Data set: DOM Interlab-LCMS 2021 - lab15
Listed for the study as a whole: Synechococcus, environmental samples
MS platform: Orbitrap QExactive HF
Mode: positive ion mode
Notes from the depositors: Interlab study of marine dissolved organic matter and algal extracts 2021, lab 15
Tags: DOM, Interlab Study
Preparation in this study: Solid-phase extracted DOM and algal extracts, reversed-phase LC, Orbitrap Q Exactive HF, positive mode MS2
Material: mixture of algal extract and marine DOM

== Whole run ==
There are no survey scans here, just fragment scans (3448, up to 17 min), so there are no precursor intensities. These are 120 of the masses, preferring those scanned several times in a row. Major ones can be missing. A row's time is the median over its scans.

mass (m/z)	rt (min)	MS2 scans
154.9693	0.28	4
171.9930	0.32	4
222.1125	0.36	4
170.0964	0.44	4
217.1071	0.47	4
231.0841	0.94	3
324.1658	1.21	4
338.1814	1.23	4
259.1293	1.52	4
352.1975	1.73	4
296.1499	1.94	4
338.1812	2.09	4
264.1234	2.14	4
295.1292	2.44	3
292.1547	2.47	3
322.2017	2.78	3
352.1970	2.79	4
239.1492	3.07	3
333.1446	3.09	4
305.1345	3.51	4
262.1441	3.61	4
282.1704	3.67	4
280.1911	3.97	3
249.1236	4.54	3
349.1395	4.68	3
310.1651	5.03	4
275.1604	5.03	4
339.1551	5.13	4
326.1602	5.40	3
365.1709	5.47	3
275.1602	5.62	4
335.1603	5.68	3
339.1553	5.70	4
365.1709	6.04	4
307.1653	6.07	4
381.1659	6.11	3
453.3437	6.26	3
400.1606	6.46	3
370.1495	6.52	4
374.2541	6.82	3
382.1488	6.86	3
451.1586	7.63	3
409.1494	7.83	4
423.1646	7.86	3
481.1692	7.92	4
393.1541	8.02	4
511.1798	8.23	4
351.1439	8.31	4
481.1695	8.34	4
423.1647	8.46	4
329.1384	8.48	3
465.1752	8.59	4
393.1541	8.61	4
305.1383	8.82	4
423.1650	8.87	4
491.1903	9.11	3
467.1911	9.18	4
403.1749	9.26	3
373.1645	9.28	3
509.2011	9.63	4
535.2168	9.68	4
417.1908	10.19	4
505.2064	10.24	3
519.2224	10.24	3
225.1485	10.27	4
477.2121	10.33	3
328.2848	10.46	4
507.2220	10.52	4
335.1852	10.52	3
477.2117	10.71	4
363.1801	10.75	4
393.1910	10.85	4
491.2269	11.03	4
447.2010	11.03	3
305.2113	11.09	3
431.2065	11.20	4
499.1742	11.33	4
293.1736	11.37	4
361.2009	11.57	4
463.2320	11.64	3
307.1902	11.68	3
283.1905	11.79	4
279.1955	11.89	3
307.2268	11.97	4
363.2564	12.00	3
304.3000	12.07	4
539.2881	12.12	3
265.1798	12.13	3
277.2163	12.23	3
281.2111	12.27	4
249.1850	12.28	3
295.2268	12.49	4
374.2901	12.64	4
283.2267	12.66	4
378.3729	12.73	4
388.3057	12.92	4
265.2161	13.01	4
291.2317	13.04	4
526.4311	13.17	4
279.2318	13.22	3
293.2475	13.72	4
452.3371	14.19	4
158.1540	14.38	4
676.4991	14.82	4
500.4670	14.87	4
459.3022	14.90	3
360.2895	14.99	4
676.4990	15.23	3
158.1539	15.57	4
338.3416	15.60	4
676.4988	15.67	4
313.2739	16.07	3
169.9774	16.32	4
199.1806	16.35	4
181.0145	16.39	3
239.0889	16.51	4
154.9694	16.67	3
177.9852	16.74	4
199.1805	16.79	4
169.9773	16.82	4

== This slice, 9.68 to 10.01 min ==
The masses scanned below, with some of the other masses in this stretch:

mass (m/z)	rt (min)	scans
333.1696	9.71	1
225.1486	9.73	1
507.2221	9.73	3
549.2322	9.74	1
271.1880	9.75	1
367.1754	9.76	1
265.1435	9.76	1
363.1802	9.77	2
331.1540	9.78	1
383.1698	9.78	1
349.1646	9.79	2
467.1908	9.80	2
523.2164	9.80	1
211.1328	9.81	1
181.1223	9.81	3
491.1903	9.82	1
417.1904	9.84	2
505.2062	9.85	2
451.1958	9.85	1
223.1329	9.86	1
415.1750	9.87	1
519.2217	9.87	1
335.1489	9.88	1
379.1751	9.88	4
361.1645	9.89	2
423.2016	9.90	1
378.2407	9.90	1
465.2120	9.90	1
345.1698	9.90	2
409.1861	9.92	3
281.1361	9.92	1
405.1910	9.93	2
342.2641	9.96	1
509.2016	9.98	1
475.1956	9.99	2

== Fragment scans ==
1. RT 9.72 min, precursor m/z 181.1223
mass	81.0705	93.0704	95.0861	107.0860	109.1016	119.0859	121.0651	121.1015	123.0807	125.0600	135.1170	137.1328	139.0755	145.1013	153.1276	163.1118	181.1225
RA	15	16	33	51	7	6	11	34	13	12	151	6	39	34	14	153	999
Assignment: Dihydroactinidiolide, C11H16O2, [M+H]+, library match (level 2). SMILES CC1(C)CCCC2(C)OC(=O)C=C12. Compound class: Benzofurans.
Peaks: 181.1225 C11H17O2+ (precursor); 163.1118 C11H15O+ loss of H2O; 153.1276 C10H17O+ loss of CO; 145.1013 C11H13+ loss of 2 H2O; 139.0755 C8H11O2+ loss of C3H6; 137.1328 C10H17+ loss of CO2; 135.1170 C10H15+ loss of CH2O2; 125.0600 C7H9O2+ loss of C4H8; 123.0807 C8H11O+ loss of C3H6O; 121.1015 C9H13+ loss of C2H4O2; 119.0859 C9H11+ loss of C2H6O2; 109.1016 C8H13+ loss of C3H4O2; 107.0860 C8H11+ loss of C3H6O2; 95.0861 C7H11+ loss of C4H6O2; 93.0704 C7H9+ loss of C4H8O2; 81.0705 C6H9+

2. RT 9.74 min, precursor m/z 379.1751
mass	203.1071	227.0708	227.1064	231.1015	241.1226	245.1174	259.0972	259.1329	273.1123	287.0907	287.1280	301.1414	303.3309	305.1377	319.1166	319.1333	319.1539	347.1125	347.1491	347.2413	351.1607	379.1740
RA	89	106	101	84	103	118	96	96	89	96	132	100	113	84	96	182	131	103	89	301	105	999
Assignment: C20H27O7+; most likely C20H26O7 as [M+H]+. No structure assigned. Confidence 0.81.
Peaks: 379.1740 C20H27O7+ (precursor); 347.1491 C19H23O6+ loss of CH4O; 319.1539 C18H23O5+ loss of C2H4O2; 305.1377 C17H21O5+ loss of C3H6O2; 287.1280 C17H19O4+ loss of C3H8O3; 273.1123 C16H17O4+; 259.1329 C16H19O3+; 259.0972 C15H15O4+; 245.1174 C15H17O3+; 241.1226 C16H17O2+; 231.1015 C14H15O3+; 227.1064 C15H15O2+; 203.1071 C13H15O2+

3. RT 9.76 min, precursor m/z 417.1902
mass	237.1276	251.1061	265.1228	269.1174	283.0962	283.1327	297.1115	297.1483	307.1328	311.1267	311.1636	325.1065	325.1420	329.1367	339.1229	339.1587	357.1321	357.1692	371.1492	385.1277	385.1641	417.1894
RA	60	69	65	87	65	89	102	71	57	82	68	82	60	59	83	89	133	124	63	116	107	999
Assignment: C23H29O7+; most likely C23H28O7 as [M+H]+. No structure assigned. Confidence 0.82.
Peaks: 417.1894 C23H29O7+ (precursor); 385.1641 C22H25O6+ loss of CH4O; 371.1492 C21H23O6+ loss of C2H6O; 357.1692 C21H25O5+ loss of C2H4O2; 339.1587 C21H23O4+ loss of C2H6O3; 339.1229 C20H19O5+; 311.1636 C20H23O3+; 307.1328 C20H19O3+; 297.1483 C19H21O3+; 297.1115 C18H17O4+; 283.1327 C18H19O3+; 283.0962 C17H15O4+; 269.1174 C17H17O3+; 265.1228 C18H17O2+; 251.1061 C17H15O2+; 237.1276 C17H17O+

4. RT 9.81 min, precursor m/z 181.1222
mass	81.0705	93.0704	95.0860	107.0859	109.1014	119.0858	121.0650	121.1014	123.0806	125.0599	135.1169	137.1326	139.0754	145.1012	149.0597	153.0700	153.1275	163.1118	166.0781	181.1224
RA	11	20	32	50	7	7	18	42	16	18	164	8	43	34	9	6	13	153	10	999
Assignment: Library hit: Dihydroactinidiolide; C11H16O2; [M+H]+; CC1(C)CCCC2(C)OC(=O)C=C12. Class: Organoheterocyclic compounds / Benzofurans.
Peaks: 181.1224 C11H17O2+ (precursor); 163.1118 C11H15O+ loss of H2O; 153.1275 C10H17O+ loss of CO; 145.1012 C11H13+ loss of 2 H2O; 139.0754 C8H11O2+ loss of C3H6; 137.1326 C10H17+ loss of CO2; 135.1169 C10H15+ loss of CH2O2; 125.0599 C7H9O2+ loss of C4H8; 123.0806 C8H11O+ loss of C3H6O; 121.1014 C9H13+ loss of C2H4O2; 119.0858 C9H11+ loss of C2H6O2; 109.1014 C8H13+ loss of C3H4O2; 107.0859 C8H11+ loss of C3H6O2; 95.0860 C7H11+ loss of C4H6O2; 93.0704 C7H9+ loss of C4H8O2; 81.0705 C6H9+

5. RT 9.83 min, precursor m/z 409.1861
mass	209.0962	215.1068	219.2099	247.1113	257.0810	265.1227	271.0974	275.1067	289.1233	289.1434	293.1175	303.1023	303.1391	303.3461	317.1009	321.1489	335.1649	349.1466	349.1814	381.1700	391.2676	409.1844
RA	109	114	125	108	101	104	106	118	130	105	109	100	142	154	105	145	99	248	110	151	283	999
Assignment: Best ion formula, uncertain: C21H29O8+. Another ion of the same compound would help confirm this.

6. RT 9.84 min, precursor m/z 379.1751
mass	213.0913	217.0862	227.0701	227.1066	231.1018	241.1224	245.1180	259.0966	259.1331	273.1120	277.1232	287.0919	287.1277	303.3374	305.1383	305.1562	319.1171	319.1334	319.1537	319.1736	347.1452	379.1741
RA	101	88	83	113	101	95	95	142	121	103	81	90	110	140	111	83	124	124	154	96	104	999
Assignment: C20H27O7+; most likely C20H26O7 as [M+H]+. No structure assigned. Confidence 0.83.
Peaks: 379.1741 C20H27O7+ (precursor); 319.1537 C18H23O5+ loss of C2H4O2; 319.1171 C17H19O6+ loss of C3H8O; 305.1383 C17H21O5+ loss of C3H6O2; 287.1277 C17H19O4+ loss of C3H8O3; 277.1232 C19H17O2+; 273.1120 C16H17O4+; 259.1331 C16H19O3+; 259.0966 C15H15O4+; 245.1180 C15H17O3+; 241.1224 C16H17O2+; 231.1018 C14H15O3+; 227.1066 C15H15O2+; 217.0862 C13H13O3+; 213.0913 C14H13O2+

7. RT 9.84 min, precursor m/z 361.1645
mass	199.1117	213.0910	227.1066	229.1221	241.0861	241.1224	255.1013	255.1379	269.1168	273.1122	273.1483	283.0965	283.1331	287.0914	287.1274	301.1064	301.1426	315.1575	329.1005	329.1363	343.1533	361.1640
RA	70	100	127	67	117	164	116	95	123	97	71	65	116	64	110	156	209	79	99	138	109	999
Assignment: C20H25O6+; most likely C20H24O6 as [M+H]+. No structure assigned. Confidence 0.89.
Peaks: 361.1640 C20H25O6+ (precursor); 343.1533 C20H23O5+ loss of H2O; 287.1274 C17H19O4+ loss of C3H6O2; 287.0914 C16H15O5+ loss of C4H10O; 283.1331 C18H19O3+ loss of C2H6O3; 283.0965 C17H15O4+; 273.1483 C17H21O3+ loss of C3H4O3; 273.1122 C16H17O4+ loss of C4H8O2; 269.1168 C17H17O3+ loss of C3H8O3; 255.1379 C17H19O2+; 255.1013 C16H15O3+; 241.1224 C16H17O2+; 241.0861 C15H13O3+; 229.1221 C15H17O2+; 227.1066 C15H15O2+; 213.0910 C14H13O2+; 199.1117 C14H15O+

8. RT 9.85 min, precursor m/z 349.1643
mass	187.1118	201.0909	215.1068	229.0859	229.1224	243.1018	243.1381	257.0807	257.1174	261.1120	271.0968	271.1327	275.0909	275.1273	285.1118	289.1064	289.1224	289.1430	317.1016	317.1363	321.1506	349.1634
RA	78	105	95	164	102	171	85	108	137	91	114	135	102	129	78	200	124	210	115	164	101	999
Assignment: C19H25O6+; most likely C19H24O6 as [M+H]+. No structure assigned. Confidence 0.84.
Peaks: 349.1634 C19H25O6+ (precursor); 289.1430 C17H21O4+ loss of C2H4O2; 285.1118 C17H17O4+; 275.1273 C16H19O4+ loss of C3H6O2; 275.0909 C15H15O5+ loss of C4H10O; 271.1327 C17H19O3+ loss of C2H6O3; 271.0968 C16H15O4+; 261.1120 C15H17O4+ loss of C4H8O2; 257.1174 C16H17O3+ loss of C3H8O3; 243.1381 C16H19O2+; 243.1018 C15H15O3+; 229.1224 C15H17O2+; 229.0859 C14H13O3+; 215.1068 C14H15O2+; 201.0909 C13H13O2+; 187.1118 C13H15O+

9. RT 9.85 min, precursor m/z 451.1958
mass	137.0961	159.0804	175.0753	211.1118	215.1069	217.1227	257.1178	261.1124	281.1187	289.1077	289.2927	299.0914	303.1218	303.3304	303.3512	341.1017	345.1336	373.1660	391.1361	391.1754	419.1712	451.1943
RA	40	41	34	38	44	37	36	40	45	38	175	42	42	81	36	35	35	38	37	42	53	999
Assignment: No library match. No formula scored well. Precursor loses CH4O to 419.1712, C2H4O2 to 391.1754. Small ions: 137.0961 C9H13O+.

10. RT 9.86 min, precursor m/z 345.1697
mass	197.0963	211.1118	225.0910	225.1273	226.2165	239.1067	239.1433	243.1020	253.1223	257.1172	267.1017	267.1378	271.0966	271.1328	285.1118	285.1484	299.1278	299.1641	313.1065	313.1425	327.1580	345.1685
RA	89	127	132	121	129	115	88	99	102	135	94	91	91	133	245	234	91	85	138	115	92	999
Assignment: The ion is C20H25O5+. Confidence 0.99.
Peaks: 345.1685 C20H25O5+ (precursor); 299.1641 C19H23O3+ loss of CH2O2; 299.1278 C18H19O4+ loss of C2H6O; 285.1484 C18H21O3+ loss of C2H4O2; 285.1118 C17H17O4+ loss of C3H8O; 271.1328 C17H19O3+ loss of C3H6O2; 271.0966 C16H15O4+ loss of C4H10O; 267.1378 C18H19O2+ loss of C2H6O3; 267.1017 C17H15O3+; 257.1172 C16H17O3+ loss of C4H8O2; 253.1223 C17H17O2+ loss of C3H8O3; 243.1020 C15H15O3+; 239.1433 C17H19O+; 239.1067 C16H15O2+; 225.1273 C16H17O+; 225.0910 C15H13O2+; 211.1118 C15H15O+; 197.0963 C14H13O+

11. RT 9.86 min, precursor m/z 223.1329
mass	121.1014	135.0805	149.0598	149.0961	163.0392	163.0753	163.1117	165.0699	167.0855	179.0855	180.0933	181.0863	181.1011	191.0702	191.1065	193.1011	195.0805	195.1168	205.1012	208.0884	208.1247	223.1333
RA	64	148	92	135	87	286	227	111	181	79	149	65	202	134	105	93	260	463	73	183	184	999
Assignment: C13H19O3+; most likely C13H18O3 as [M+H]+. No structure assigned.

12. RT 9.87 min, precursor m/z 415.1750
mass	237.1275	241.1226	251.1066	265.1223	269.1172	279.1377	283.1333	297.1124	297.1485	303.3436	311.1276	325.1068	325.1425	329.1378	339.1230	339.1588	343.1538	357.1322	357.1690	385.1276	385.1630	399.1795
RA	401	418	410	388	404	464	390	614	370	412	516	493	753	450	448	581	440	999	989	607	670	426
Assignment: Best ion formula, uncertain: C23H27O7+. Confidence 0.56.
Peaks: 385.1276 C21H21O7+ loss of C2H6; 357.1690 C21H25O5+ loss of C2H2O2; 343.1538 C20H23O5+ loss of C3H4O2; 339.1588 C21H23O4+ loss of C2H4O3; 339.1230 C20H19O5+ loss of C3H8O2; 329.1378 C19H21O5+ loss of C4H6O2; 325.1068 C19H17O5+ loss of C4H10O2; 311.1276 C19H19O4+; 297.1485 C19H21O3+; 297.1124 C18H17O4+; 283.1333 C18H19O3+; 279.1377 C19H19O2+; 269.1172 C17H17O3+; 265.1223 C18H17O2+; 251.1066 C17H15O2+; 241.1226 C16H17O2+; 237.1275 C17H17O+

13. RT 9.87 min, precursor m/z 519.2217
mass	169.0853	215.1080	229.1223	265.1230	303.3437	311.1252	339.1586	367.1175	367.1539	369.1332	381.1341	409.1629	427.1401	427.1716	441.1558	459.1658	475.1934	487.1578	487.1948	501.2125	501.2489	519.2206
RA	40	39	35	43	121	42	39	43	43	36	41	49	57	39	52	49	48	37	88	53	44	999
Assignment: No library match. No formula scored well. Precursor loses H2O to 501.2125, C6H12O6 to 339.1586.

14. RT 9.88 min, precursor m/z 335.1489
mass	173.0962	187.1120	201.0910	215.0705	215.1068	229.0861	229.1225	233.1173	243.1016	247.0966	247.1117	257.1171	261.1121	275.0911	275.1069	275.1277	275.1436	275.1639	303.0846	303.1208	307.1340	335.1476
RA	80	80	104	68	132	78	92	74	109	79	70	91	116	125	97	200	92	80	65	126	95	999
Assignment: The ion is C18H23O6+. Confidence 0.99.
Peaks: 335.1476 C18H23O6+ (precursor); 275.1277 C16H19O4+ loss of C2H4O2; 275.0911 C15H15O5+ loss of C3H8O; 261.1121 C15H17O4+ loss of C3H6O2; 257.1171 C16H17O3+ loss of C2H6O3; 247.0966 C14H15O4+ loss of C4H8O2; 243.1016 C15H15O3+ loss of C3H8O3; 233.1173 C14H17O3+; 229.1225 C15H17O2+; 229.0861 C14H13O3+; 215.1068 C14H15O2+; 215.0705 C13H11O3+; 201.0910 C13H13O2+; 187.1120 C13H15O+; 173.0962 C12H13O+

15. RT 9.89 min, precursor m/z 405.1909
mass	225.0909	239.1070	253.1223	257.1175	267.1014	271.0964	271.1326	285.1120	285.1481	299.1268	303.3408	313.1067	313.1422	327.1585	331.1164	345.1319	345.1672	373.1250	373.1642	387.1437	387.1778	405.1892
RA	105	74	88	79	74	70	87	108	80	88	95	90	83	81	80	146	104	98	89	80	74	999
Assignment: The ion is C22H29O7+. A better scan would help confirm this. Confidence 0.96.
Possible structures for C22H28O7 [M+H]+ (probability): COC(=O)C1CC(OC)C(=O)C2C1(C)CCC1C(=O)OC(c3ccoc3)CC12C (10%); none of these (90%)
Peaks: 405.1892 C22H29O7+ (precursor); 373.1642 C21H25O6+ loss of CH4O; 327.1585 C20H23O4+ loss of C2H6O3; 285.1481 C18H21O3+; 285.1120 C17H17O4+; 271.1326 C17H19O3+; 271.0964 C16H15O4+; 257.1175 C16H17O3+; 253.1223 C17H17O2+; 239.1070 C16H15O2+; 225.0909 C15H13O2+

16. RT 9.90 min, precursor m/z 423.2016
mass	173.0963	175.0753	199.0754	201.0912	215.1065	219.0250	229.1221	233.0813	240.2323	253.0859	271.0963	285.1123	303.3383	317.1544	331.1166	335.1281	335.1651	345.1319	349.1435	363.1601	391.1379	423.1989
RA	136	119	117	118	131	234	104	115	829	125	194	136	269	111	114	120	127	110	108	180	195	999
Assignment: Best ion formula, uncertain: C22H31O8+. Another ion of the same compound would help confirm this.

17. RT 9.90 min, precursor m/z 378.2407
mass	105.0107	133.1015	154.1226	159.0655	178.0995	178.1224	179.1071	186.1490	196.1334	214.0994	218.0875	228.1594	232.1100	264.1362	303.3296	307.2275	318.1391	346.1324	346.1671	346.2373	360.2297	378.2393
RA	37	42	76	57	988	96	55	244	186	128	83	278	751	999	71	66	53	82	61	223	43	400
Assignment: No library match. Tentative formulas, best first: C18H37NO5P+ 0.87. If right, neutral C18H36NO5P, [M+H]+. Assuming C18H37NO5P+: fragments: 360.2297 C18H35NO4P+, 264.1362 C11H23NO4P+, 232.1100 C10H19NO3P+, 196.1334 C11H18NO2+, 186.1490 C10H20NO2+, 179.1071 C11H15O2+, 178.1224 C11H16NO+, 154.1226 C9H16NO+, 133.1015 C10H13+.

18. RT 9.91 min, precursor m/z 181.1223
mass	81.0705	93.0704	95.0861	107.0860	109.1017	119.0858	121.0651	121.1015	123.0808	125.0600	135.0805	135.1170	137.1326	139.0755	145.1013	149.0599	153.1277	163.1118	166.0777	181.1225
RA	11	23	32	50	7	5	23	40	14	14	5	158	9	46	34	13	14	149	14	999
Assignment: [M+H]+ of Dihydroactinidiolide (C11H16O2); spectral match. CC1(C)CCCC2(C)OC(=O)C=C12. Class: Benzofurans.
Peaks: 181.1225 C11H17O2+ (precursor); 163.1118 C11H15O+ loss of H2O; 153.1277 C10H17O+ loss of CO; 145.1013 C11H13+ loss of 2 H2O; 139.0755 C8H11O2+ loss of C3H6; 137.1326 C10H17+ loss of CO2; 135.1170 C10H15+ loss of CH2O2; 125.0600 C7H9O2+ loss of C4H8; 123.0808 C8H11O+ loss of C3H6O; 121.1015 C9H13+ loss of C2H4O2; 119.0858 C9H11+ loss of C2H6O2; 109.1017 C8H13+ loss of C3H4O2; 107.0860 C8H11+ loss of C3H6O2; 95.0861 C7H11+ loss of C4H6O2; 93.0704 C7H9+ loss of C4H8O2; 81.0705 C6H9+

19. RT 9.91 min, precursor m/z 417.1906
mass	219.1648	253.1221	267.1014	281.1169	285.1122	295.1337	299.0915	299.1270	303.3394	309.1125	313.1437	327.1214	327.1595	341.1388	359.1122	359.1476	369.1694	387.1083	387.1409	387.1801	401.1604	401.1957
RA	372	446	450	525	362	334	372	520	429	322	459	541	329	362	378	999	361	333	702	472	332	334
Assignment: C23H29O7+; most likely C23H28O7 as [M+H]+. No structure assigned. Confidence 0.80.
Peaks: 401.1604 C22H25O7+ loss of CH4; 387.1801 C22H27O6+ loss of CH2O; 369.1694 C22H25O5+ loss of CH4O2; 359.1122 C19H19O7+ loss of C4H10; 341.1388 C20H21O5+ loss of C3H8O2; 327.1595 C20H23O4+ loss of C3H6O3; 313.1437 C19H21O4+; 299.0915 C17H15O5+; 295.1337 C19H19O3+; 285.1122 C17H17O4+; 281.1169 C18H17O3+; 267.1014 C17H15O3+; 253.1221 C17H17O2+

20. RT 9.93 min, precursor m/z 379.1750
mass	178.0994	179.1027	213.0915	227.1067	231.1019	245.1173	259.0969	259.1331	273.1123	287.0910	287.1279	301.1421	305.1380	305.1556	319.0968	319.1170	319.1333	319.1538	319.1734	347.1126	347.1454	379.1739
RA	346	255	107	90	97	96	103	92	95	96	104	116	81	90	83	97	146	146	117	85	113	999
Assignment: The ion is C20H27O7+. Confidence 0.94.
Peaks: 379.1739 C20H27O7+ (precursor); 319.1538 C18H23O5+ loss of C2H4O2; 319.1170 C17H19O6+ loss of C3H8O; 305.1380 C17H21O5+ loss of C3H6O2; 287.1279 C17H19O4+ loss of C3H8O3; 273.1123 C16H17O4+; 259.1331 C16H19O3+; 259.0969 C15H15O4+; 245.1173 C15H17O3+; 231.1019 C14H15O3+; 227.1067 C15H15O2+; 213.0915 C14H13O2+; 178.0994 C11H14O2+•

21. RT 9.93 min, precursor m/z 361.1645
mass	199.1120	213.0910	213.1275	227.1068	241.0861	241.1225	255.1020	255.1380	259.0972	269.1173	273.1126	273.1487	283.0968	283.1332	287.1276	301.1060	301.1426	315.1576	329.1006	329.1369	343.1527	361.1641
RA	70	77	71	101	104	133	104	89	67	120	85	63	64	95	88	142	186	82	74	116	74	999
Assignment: C20H25O6+; most likely C20H24O6 as [M+H]+. No structure assigned. Confidence 0.88.
Peaks: 361.1641 C20H25O6+ (precursor); 287.1276 C17H19O4+ loss of C3H6O2; 283.1332 C18H19O3+ loss of C2H6O3; 283.0968 C17H15O4+; 273.1487 C17H21O3+ loss of C3H4O3; 273.1126 C16H17O4+ loss of C4H8O2; 269.1173 C17H17O3+ loss of C3H8O3; 259.0972 C15H15O4+; 255.1380 C17H19O2+; 255.1020 C16H15O3+; 241.1225 C16H17O2+; 241.0861 C15H13O3+; 227.1068 C15H15O2+; 213.1275 C15H17O+; 213.0910 C14H13O2+; 199.1120 C14H15O+

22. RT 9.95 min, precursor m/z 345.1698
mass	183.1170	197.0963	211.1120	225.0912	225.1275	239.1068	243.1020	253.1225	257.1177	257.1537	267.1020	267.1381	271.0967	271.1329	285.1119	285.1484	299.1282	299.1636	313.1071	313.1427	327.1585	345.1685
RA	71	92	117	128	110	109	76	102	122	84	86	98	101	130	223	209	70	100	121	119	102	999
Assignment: The ion is C20H25O5+. Confidence 1.00.
Peaks: 345.1685 C20H25O5+ (precursor); 327.1585 C20H23O4+ loss of H2O; 299.1636 C19H23O3+ loss of CH2O2; 299.1282 C18H19O4+ loss of C2H6O; 285.1484 C18H21O3+ loss of C2H4O2; 285.1119 C17H17O4+ loss of C3H8O; 271.1329 C17H19O3+ loss of C3H6O2; 271.0967 C16H15O4+ loss of C4H10O; 267.1381 C18H19O2+ loss of C2H6O3; 267.1020 C17H15O3+; 257.1537 C17H21O2+ loss of C3H4O3; 257.1177 C16H17O3+ loss of C4H8O2; 253.1225 C17H17O2+ loss of C3H8O3; 243.1020 C15H15O3+; 239.1068 C16H15O2+; 225.1275 C16H17O+; 225.0912 C15H13O2+; 211.1120 C15H15O+; 197.0963 C14H13O+; 183.1170 C14H15+

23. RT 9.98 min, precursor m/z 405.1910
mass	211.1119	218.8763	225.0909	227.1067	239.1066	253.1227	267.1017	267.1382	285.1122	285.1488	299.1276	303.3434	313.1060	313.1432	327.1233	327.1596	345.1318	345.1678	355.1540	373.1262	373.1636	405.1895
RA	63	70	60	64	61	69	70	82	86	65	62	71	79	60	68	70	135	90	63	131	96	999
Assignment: C22H29O7+; most likely C22H28O7 as [M+H]+. No structure assigned. Confidence 0.87.
Peaks: 405.1895 C22H29O7+ (precursor); 355.1540 C21H23O5+; 327.1596 C20H23O4+ loss of C2H6O3; 327.1233 C19H19O5+; 313.1432 C19H21O4+ loss of C3H8O3; 299.1276 C18H19O4+; 285.1488 C18H21O3+; 285.1122 C17H17O4+; 267.1382 C18H19O2+; 253.1227 C17H17O2+; 239.1066 C16H15O2+; 227.1067 C15H15O2+; 225.0909 C15H13O2+; 211.1119 C15H15O+

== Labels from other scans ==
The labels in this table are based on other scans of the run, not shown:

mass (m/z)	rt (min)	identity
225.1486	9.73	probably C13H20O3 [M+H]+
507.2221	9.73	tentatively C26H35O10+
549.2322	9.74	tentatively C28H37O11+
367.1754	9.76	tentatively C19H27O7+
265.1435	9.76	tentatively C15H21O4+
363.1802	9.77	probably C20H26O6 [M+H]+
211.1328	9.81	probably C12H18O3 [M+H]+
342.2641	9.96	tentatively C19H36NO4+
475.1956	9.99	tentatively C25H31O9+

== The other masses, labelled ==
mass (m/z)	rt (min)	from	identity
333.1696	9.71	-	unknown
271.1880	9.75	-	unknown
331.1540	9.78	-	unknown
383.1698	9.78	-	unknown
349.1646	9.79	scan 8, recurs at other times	probably C19H24O6 [M+H]+ (perhaps background, or a peak's tail)
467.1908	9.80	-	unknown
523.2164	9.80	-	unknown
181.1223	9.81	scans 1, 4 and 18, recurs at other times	putatively Dihydroactinidiolide, C11H16O2 [M+H]+ (perhaps background, or a peak's tail)
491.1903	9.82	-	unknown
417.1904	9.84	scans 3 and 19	probably C23H28O7 [M+H]+
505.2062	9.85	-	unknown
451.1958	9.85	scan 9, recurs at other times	unknown (perhaps background, or a peak's tail)
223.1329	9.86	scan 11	probably C13H18O3 [M+H]+
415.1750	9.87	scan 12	tentatively C23H27O7+
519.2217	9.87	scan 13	unknown
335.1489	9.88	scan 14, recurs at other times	C18H23O6+ (perhaps background, or a peak's tail)
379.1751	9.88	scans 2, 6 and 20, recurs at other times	probably C20H26O7 [M+H]+ (perhaps background, or a peak's tail)
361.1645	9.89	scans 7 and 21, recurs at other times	probably C20H24O6 [M+H]+ (perhaps background, or a peak's tail)
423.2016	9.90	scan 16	tentatively C22H31O8+
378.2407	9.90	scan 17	unknown
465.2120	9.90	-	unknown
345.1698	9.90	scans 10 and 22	C20H25O5+
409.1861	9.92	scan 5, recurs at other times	tentatively C21H29O8+ (perhaps background, or a peak's tail)
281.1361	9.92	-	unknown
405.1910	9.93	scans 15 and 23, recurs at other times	probably C22H28O7 [M+H]+ (perhaps background, or a peak's tail)
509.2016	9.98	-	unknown